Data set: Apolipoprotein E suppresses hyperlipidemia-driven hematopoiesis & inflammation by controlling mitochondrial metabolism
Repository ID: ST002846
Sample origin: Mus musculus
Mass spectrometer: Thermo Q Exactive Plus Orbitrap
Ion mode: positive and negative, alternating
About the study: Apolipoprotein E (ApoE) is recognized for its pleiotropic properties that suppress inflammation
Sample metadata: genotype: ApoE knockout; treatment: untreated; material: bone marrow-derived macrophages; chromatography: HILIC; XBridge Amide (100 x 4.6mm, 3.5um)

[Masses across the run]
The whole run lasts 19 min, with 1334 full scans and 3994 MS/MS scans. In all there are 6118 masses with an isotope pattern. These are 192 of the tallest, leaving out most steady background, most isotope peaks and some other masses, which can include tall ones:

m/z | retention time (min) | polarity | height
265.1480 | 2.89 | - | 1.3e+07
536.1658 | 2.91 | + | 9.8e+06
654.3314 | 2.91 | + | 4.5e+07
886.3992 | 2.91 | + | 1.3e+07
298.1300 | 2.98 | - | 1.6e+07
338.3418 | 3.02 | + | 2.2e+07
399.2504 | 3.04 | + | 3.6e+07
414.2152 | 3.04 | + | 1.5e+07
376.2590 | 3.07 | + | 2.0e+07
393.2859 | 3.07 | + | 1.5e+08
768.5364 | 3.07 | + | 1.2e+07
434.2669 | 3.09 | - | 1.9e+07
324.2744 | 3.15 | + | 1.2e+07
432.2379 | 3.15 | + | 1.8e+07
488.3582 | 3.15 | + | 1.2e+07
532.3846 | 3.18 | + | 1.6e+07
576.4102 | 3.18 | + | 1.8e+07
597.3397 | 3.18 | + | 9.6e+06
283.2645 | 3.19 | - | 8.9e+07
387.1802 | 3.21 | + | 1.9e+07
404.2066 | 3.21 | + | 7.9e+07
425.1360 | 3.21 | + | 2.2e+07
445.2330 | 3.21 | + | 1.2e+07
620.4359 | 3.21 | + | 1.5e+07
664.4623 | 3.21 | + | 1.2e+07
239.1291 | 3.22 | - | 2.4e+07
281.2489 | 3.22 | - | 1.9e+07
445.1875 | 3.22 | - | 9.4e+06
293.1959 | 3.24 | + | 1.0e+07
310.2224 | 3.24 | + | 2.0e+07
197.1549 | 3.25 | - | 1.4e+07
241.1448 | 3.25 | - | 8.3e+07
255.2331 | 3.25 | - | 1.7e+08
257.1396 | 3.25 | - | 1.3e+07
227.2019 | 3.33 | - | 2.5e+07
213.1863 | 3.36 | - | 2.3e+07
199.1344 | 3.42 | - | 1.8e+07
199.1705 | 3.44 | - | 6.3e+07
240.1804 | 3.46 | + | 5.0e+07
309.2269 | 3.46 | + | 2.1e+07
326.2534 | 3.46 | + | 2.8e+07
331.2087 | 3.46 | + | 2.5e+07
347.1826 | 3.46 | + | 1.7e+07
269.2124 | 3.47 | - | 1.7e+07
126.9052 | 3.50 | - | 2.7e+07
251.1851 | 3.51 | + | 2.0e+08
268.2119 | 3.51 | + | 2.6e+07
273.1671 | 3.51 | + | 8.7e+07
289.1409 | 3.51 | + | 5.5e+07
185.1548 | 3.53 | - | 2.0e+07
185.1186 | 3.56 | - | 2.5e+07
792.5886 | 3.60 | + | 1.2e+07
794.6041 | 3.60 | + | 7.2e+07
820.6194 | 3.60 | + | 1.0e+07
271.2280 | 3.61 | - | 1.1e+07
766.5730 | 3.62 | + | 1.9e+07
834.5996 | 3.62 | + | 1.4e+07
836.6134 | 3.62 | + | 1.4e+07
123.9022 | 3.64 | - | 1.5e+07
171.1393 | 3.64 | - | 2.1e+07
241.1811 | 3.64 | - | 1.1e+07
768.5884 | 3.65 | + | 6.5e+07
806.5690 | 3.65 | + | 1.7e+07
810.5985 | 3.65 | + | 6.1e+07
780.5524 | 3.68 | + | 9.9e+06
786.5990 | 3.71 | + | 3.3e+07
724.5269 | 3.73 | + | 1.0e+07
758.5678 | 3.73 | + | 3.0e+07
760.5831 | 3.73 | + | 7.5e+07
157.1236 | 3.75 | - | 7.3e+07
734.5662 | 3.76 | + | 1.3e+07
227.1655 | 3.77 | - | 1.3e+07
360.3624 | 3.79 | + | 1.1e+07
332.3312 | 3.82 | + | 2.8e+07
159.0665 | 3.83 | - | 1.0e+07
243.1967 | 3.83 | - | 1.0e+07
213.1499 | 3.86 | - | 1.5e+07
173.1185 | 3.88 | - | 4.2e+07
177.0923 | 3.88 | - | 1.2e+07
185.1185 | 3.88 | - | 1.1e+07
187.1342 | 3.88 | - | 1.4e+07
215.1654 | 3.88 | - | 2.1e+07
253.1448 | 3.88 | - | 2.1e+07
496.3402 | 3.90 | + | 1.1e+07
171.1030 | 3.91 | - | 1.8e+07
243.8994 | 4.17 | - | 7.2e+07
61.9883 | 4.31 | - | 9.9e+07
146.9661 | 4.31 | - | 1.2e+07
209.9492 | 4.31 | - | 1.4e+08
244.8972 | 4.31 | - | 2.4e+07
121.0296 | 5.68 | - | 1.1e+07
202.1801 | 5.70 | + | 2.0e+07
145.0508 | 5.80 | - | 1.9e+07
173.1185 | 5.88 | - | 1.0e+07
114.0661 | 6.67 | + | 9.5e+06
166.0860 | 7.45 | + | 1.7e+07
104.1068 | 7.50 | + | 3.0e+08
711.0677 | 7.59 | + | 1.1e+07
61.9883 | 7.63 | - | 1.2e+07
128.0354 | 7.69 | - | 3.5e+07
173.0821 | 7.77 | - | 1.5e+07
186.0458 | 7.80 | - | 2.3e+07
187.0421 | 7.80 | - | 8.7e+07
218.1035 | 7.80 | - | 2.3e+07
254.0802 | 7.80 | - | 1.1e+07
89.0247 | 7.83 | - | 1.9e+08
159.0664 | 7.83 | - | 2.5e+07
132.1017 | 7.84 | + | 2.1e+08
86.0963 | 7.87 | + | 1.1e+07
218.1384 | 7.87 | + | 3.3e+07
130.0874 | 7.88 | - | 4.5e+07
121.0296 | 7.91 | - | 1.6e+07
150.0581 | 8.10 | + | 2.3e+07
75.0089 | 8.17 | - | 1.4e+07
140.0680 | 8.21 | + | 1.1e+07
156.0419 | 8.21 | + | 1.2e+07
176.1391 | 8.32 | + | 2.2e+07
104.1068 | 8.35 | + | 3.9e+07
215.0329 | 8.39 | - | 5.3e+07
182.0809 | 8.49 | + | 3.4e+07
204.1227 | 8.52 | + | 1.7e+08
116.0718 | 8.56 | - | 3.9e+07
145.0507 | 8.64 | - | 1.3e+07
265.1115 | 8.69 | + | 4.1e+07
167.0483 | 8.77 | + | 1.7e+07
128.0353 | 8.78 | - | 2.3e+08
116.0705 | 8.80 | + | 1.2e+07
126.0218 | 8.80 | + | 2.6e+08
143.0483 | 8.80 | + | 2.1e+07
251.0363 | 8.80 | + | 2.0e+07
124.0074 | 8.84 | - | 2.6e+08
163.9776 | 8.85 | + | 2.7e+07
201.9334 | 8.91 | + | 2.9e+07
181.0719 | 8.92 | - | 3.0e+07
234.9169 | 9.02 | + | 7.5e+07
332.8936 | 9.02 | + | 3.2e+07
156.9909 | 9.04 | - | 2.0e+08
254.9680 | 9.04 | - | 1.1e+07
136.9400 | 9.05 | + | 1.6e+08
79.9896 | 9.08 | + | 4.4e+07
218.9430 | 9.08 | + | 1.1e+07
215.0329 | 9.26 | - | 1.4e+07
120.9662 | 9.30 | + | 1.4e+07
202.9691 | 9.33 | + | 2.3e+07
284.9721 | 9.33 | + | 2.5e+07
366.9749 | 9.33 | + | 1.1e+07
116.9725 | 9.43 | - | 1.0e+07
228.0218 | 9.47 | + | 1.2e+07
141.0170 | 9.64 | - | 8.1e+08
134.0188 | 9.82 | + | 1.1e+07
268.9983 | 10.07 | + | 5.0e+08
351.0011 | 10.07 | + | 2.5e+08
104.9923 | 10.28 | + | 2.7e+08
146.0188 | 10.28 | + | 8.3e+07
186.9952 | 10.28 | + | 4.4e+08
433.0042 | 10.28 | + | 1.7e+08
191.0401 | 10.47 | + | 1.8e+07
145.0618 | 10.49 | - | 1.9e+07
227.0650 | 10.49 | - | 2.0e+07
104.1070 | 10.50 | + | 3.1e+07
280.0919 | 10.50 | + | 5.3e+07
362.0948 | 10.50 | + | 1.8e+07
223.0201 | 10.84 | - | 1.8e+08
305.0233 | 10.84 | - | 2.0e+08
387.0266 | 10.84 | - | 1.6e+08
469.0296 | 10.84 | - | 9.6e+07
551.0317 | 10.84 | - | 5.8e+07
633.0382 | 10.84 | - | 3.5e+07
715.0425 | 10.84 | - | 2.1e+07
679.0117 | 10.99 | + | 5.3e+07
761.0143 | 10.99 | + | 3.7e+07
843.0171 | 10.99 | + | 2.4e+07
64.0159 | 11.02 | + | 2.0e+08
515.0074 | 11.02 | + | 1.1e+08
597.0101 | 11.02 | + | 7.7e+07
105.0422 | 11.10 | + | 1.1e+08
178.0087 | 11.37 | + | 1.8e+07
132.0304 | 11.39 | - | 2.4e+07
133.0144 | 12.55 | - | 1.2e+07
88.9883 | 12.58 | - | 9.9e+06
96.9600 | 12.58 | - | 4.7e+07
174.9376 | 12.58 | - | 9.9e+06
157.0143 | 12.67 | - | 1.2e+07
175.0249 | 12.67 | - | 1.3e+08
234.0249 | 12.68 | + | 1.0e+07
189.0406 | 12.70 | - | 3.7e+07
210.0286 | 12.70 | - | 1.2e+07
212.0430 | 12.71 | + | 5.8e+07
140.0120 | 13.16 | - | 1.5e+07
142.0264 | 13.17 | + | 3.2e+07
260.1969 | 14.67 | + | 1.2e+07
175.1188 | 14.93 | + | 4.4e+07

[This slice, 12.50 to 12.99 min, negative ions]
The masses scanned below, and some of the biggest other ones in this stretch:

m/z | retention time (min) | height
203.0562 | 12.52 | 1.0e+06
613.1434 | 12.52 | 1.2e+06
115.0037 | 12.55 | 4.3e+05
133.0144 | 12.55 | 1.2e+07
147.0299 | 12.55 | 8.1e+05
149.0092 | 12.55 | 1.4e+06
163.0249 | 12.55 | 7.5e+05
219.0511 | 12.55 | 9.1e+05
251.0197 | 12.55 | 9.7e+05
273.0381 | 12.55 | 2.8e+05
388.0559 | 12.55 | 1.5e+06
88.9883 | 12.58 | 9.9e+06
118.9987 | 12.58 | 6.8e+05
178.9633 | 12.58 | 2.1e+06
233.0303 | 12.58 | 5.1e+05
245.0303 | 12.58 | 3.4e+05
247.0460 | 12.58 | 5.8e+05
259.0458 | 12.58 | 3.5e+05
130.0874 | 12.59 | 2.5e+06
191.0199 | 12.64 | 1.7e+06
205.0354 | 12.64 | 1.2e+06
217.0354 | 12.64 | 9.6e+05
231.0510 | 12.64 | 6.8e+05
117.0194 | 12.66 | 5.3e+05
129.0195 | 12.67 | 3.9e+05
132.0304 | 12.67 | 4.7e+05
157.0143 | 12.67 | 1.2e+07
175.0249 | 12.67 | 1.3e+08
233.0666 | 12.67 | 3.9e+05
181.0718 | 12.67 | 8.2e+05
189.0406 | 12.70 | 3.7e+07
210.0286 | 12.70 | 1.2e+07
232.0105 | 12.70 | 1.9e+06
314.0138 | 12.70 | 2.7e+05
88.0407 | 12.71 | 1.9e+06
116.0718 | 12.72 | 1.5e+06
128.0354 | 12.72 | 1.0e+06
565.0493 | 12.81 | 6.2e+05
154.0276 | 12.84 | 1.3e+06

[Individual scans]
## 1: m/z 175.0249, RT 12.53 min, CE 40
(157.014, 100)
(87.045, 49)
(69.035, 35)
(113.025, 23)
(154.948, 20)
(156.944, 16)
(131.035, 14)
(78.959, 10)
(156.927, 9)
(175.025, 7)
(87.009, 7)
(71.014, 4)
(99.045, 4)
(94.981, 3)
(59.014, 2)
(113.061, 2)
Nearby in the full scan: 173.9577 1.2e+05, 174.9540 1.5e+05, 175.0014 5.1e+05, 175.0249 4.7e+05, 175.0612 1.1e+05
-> C6H8O6, seen as [M-H]-. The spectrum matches Tricarballylic acid, O=C(O)CC(CC(=O)O)C(=O)O (MSI level 2). (Organic acids and derivatives / Carboxylic acids and derivatives).
Peaks: 59.014 C2H3O2- acetate or sugar cross-ring ion; 69.035 C4H5O- (loss of C2H2O5); 71.014 C3H3O2- (loss of C3H4O4); 87.045 C4H7O2- (loss of C2O4); 113.025 C5H5O3- (loss of CH2O3); 131.035 C5H7O4- (loss of CO2); 157.014 C6H5O5- (loss of H2O); 175.025 C6H7O6- (precursor)

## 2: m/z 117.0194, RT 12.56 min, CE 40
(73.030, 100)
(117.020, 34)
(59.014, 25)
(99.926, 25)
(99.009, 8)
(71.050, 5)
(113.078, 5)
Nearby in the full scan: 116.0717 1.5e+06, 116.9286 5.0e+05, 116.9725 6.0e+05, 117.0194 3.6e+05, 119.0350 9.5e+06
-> Composition C4H5O4-; not identified further. Confidence 1.00.
Peaks: 59.014 C2H3O2- (loss of C2H2O2); 73.030 C3H5O2- (loss of CO2); 99.009 C4H3O3- (loss of H2O); 117.020 C4H5O4- (precursor)

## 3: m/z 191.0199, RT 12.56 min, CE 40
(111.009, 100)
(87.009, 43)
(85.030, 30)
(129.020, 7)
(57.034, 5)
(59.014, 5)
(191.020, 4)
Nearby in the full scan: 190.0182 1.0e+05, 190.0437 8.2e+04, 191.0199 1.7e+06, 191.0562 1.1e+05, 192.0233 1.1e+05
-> [M-H]- of Citric acid (C6H8O7); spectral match. OC(CC(=O)O)(CC(=O)O)C(=O)O. Class: Carboxylic acids and derivatives.
Peaks: 57.034 C3H5O- (loss of C3H2O6); 59.014 C2H3O2- acetate or sugar cross-ring ion; 85.030 C4H5O2- (loss of C2H2O5); 87.009 C3H3O3- (loss of C3H4O4); 111.009 C5H3O3- (loss of CH4O4); 129.020 C5H5O4- (loss of CH2O3); 191.020 C6H7O7- (precursor)

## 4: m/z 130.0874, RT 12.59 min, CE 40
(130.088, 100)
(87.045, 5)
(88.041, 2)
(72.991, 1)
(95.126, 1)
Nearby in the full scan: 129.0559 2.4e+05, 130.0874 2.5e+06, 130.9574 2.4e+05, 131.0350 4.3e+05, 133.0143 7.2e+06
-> Composition C6H12NO2-; not identified further. Confidence 0.99.
Peaks: 87.045 C4H7O2- (loss of C2H5N); 88.041 C3H6NO2- (loss of C3H6); 130.088 C6H12NO2- (precursor)

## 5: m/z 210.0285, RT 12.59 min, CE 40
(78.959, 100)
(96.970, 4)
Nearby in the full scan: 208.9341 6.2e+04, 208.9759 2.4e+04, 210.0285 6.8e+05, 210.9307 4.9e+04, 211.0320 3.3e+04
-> [M-H]- of C4H10N3O5P, probably Phosphocreatine, CN(CC(=O)O)C(=N)NP(=O)(O)O. Confidence 0.75. Class: Carboxylic acids and derivatives.
Peaks: 78.959 O3P- metaphosphate
Candidates for C4H10N3O5P [M-H]-, with the chance of each: Phosphocreatine, CN(CC(=O)O)C(=N)NP(=O)(O)O 0.75; other 0.25

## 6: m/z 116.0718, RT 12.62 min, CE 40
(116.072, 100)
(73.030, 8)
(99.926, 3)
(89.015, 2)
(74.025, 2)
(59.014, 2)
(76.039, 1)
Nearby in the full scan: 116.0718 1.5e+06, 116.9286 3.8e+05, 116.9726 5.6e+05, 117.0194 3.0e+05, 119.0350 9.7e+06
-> Composition C5H10NO2-; not identified further. Confidence 1.00. Class: Carboxylic acids and derivatives.
Peaks: 59.014 C2H3O2- (loss of C3H7N); 73.030 C3H5O2- (loss of C2H5N); 74.025 C2H4NO2- (loss of C3H6); 116.072 C5H10NO2- (precursor)

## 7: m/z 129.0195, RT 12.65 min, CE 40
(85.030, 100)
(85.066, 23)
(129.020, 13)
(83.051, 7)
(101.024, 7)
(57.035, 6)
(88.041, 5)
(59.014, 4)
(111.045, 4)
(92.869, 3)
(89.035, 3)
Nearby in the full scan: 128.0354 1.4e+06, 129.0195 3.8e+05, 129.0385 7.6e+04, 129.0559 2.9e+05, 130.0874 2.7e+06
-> Ion C5H5O4-, likely [M-H]- of C5H6O4; structure open. Confidence 0.95.
Peaks: 57.035 C3H5O- (loss of C2O3); 59.014 C2H3O2- (loss of C3H2O2); 85.030 C4H5O2- (loss of CO2); 101.024 C4H5O3- (loss of CO); 129.020 C5H5O4- (precursor)
Candidates for C5H6O4 [M-H]-, with the chance of each: Itaconic acid, C=C(CC(=O)O)C(=O)O 0.20; 3-hydroxy-4-oxopent-2-enoic acid, CC(=O)C(O)=CC(=O)O 0.04; other 0.76

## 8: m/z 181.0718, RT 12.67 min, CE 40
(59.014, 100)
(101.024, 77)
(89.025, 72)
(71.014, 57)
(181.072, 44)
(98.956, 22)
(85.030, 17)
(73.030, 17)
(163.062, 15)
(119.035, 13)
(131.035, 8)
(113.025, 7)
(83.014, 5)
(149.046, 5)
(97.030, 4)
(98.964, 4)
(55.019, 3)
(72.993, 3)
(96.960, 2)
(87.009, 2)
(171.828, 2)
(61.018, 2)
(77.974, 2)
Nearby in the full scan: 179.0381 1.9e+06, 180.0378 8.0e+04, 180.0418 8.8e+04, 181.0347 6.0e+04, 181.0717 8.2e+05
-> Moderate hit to Mannitol, OC(CO)C(O)C(O)C(O)CO; C6H14O6 as [M-H]-. The formula is firmer than the structure. Class: Organic oxygen compounds > Organooxygen compounds.
Peaks: 55.019 C3H3O-; 59.014 C2H3O2- (loss of C4H10O4); 71.014 C3H3O2-; 73.030 C3H5O2- (loss of C3H8O4); 83.014 C4H3O2-; 85.030 C4H5O2-; 87.009 C3H3O3-; 89.025 C3H5O3- (loss of C3H8O3); 97.030 C5H5O2-; 101.024 C4H5O3-; 113.025 C5H5O3-; 119.035 C4H7O4- (loss of C2H6O2); 131.035 C5H7O4-; 149.046 C5H9O5- (loss of CH4O); 163.062 C6H11O5- (loss of H2O); 181.072 C6H13O6- (precursor)

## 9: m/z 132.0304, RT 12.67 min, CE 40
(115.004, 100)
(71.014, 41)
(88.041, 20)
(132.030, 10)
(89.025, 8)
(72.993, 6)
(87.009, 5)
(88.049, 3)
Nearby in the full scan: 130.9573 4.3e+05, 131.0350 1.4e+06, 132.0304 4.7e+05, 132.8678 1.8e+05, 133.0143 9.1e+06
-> [M-H]- of C4H7NO4: Aspartic acid, NC(CC(=O)O)C(=O)O. Confidence 0.95. Class: Carboxylic acids and derivatives.
Peaks: 71.014 C3H3O2- (loss of CH3NO2); 72.993 C2HO3- (loss of C2H5NO); 87.009 C3H3O3- (loss of CH3NO); 88.041 C3H6NO2- (loss of CO2); 89.025 C3H5O3- (loss of HNCO); 115.004 C4H3O4- (loss of NH3); 132.030 C4H6NO4- (precursor)
Candidates for C4H7NO4 [M-H]-, with the chance of each: Aspartic acid, NC(CC(=O)O)C(=O)O 0.95; other 0.05

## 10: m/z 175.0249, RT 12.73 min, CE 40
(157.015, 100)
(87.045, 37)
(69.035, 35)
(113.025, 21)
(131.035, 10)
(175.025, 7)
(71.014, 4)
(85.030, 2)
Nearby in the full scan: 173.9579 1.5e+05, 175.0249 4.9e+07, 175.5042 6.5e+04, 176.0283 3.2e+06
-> [M-H]- of Tricarballylic acid (C6H8O6); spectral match. O=C(O)CC(CC(=O)O)C(=O)O. Belongs to Organic acids and derivatives / Carboxylic acids and derivatives.
Peaks: 69.035 C4H5O- (loss of C2H2O5); 71.014 C3H3O2- (loss of C3H4O4); 85.030 C4H5O2- (loss of C2H2O4); 87.045 C4H7O2- (loss of C2O4); 113.025 C5H5O3- (loss of CH2O3); 131.035 C5H7O4- (loss of CO2); 157.015 C6H5O5- (loss of H2O); 175.025 C6H7O6- (precursor)

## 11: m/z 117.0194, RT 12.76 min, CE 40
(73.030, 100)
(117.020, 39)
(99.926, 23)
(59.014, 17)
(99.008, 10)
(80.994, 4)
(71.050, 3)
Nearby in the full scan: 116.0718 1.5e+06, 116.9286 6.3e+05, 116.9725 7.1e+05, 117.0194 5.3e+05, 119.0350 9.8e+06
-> Composition C4H5O4-; not identified further. Confidence 1.00.
Peaks: 59.014 C2H3O2- (loss of C2H2O2); 73.030 C3H5O2- (loss of CO2); 99.008 C4H3O3- (loss of H2O); 117.020 C4H5O4- (precursor)

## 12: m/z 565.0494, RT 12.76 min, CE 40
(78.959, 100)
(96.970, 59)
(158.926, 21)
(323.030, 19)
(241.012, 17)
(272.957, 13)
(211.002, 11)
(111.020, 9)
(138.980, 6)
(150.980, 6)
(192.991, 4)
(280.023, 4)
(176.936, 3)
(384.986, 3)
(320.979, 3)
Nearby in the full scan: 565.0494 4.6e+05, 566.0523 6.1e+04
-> Uridine diphosphate glucose, C15H24N2O17P2, [M-H]-, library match (level 2). SMILES O=c1nc(O)ccn1C1OC(COP(=O)(O)OP(=O)(O)OC2OC(CO)C(O)C(O)C2O)C(O)C1O A positional isomer or stereoisomer could give the same spectrum. Compound class: Pyrimidine nucleotides.
Peaks: 78.959 O3P-; 96.970 H2O4P-; 111.020 C4H3N2O2-; 138.980 C2H4O5P-; 150.980 C3H4O5P-; 192.991 C5H6O6P-; 211.002 C5H8O7P-; 241.012 C6H10O8P-; 272.957 C5H7O9P2-; 280.023 C8H11NO8P-; 320.979 C6H11O11P2-; 384.986 C9H11N2O11P2- (loss of C6H12O6)

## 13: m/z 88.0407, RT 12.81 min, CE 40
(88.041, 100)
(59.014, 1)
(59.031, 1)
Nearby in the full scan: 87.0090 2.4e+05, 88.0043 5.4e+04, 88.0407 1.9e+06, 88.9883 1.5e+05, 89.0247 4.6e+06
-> Composition C3H6NO2-; not identified further. Possibly formed in the source. Confidence 0.94.
Peaks: 59.014 C2H3O2- (loss of CH3N); 88.041 C3H6NO2- (precursor)

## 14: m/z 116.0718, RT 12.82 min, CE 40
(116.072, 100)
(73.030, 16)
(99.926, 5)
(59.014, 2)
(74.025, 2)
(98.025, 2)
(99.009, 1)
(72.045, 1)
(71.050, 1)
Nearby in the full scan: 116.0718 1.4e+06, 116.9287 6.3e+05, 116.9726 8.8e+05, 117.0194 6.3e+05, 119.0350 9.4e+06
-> Composition C5H10NO2-; not identified further. Confidence 1.00. Class: Carboxylic acids and derivatives.
Peaks: 59.014 C2H3O2- (loss of C3H7N); 71.050 C4H7O- (loss of CH3NO); 72.045 C3H6NO- (loss of C2H4O); 73.030 C3H5O2- (loss of C2H5N); 74.025 C2H4NO2- (loss of C3H6); 116.072 C5H10NO2- (precursor)

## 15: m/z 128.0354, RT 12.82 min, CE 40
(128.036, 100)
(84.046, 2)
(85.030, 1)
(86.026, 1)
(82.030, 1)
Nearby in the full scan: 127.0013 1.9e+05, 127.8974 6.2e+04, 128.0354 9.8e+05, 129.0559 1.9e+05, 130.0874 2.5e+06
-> Composition C5H6NO3-; not identified further. Confidence 1.00.
Peaks: 82.030 C4H4NO- (loss of CH2O2); 84.046 C4H6NO- (loss of CO2); 85.030 C4H5O2- (loss of HNCO); 86.026 C3H4NO2- (loss of C2H2O); 128.036 C5H6NO3- (precursor)

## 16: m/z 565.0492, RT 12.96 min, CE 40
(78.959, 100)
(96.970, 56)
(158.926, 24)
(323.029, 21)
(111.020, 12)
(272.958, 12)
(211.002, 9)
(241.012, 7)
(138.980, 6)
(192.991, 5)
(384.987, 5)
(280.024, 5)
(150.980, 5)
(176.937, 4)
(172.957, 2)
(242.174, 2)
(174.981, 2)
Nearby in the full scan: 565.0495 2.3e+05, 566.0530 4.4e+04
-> Level 2: Uridine diphosphate glucose | C15H24N2O17P2 | [M-H]- | C1(O)C(O)C(CO)OC(OP(=O)(O)OP(=O)(O)OCC2OC(n3ccc(O)nc3=O)C(O)C2O)C1O Isomers are not excluded. Belongs to Nucleosides, nucleotides, and analogues / Pyrimidine nucleotides.
Peaks: 78.959 O3P-; 96.970 H2O4P-; 111.020 C4H3N2O2-; 138.980 C2H4O5P-; 150.980 C3H4O5P-; 192.991 C5H6O6P-; 211.002 C5H8O7P-; 241.012 C6H10O8P-; 280.024 C8H11NO8P-; 323.029 C9H12N2O9P-

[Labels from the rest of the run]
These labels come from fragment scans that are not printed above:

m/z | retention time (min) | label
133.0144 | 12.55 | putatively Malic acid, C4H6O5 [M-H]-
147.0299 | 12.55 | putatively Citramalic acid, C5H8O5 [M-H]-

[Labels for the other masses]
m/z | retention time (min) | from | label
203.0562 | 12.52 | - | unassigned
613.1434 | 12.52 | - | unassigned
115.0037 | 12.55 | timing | probably [M-H-H2O]- of the molecule that gives 133.0144 (putatively Malic acid)
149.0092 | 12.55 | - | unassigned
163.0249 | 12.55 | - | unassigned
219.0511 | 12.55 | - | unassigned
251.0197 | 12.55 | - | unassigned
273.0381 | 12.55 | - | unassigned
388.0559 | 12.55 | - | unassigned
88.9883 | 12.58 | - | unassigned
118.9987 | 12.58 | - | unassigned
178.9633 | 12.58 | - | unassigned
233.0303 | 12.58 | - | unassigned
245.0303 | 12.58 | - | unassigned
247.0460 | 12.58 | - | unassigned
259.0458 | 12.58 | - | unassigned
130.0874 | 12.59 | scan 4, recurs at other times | C6H12NO2- (perhaps background, or a peak's tail)
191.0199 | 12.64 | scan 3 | putatively Citric acid, C6H8O7 [M-H]-
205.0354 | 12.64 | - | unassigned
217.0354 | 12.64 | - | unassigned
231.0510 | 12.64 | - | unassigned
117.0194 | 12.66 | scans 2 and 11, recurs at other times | C4H5O4- (perhaps background, or a peak's tail)
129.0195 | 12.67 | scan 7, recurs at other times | probably C5H6O4 [M-H]- (perhaps background, or a peak's tail)
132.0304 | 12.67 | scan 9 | Aspartic acid, C4H7NO4 [M-H]-
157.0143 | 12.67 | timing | probably [M-H-H2O]- of the molecule that gives 175.0249 (putatively Tricarballylic acid)
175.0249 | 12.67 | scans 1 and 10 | putatively Tricarballylic acid, C6H8O6 [M-H]-
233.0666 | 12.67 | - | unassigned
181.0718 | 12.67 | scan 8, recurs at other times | tentatively Mannitol or an isomer, C6H14O6 [M-H]- (perhaps background, or a peak's tail)
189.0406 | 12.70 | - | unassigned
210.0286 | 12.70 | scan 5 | likely Phosphocreatine, C4H10N3O5P [M-H]-
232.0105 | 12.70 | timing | probably [M+Na-2H]- of the molecule that gives 210.0286 (likely Phosphocreatine)
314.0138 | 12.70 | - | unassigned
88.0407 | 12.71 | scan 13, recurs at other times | probably C3H6NO2- (perhaps background, or a peak's tail)
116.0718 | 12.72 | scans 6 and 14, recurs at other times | C5H10NO2- (perhaps background, or a peak's tail)
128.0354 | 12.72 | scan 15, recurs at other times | C5H6NO3- (perhaps background, or a peak's tail)
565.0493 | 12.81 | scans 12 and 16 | putatively Uridine diphosphate glucose or an isomer, C15H24N2O17P2 [M-H]-
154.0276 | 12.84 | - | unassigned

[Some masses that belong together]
- At 12.55 min, 2 masses probably come from one molecule, putatively Malic acid (C4H6O5): 133.0144 [M-H]- and 115.0037 [M-H-H2O]-.
- At 12.67 min, 2 masses probably come from one molecule, putatively Tricarballylic acid (C6H8O6): 175.0249 [M-H]- and 157.0143 [M-H-H2O]-.
- At 12.70 min, 2 masses probably come from one molecule, likely Phosphocreatine (C4H10N3O5P): 210.0286 [M-H]- and 232.0105 [M+Na-2H]-.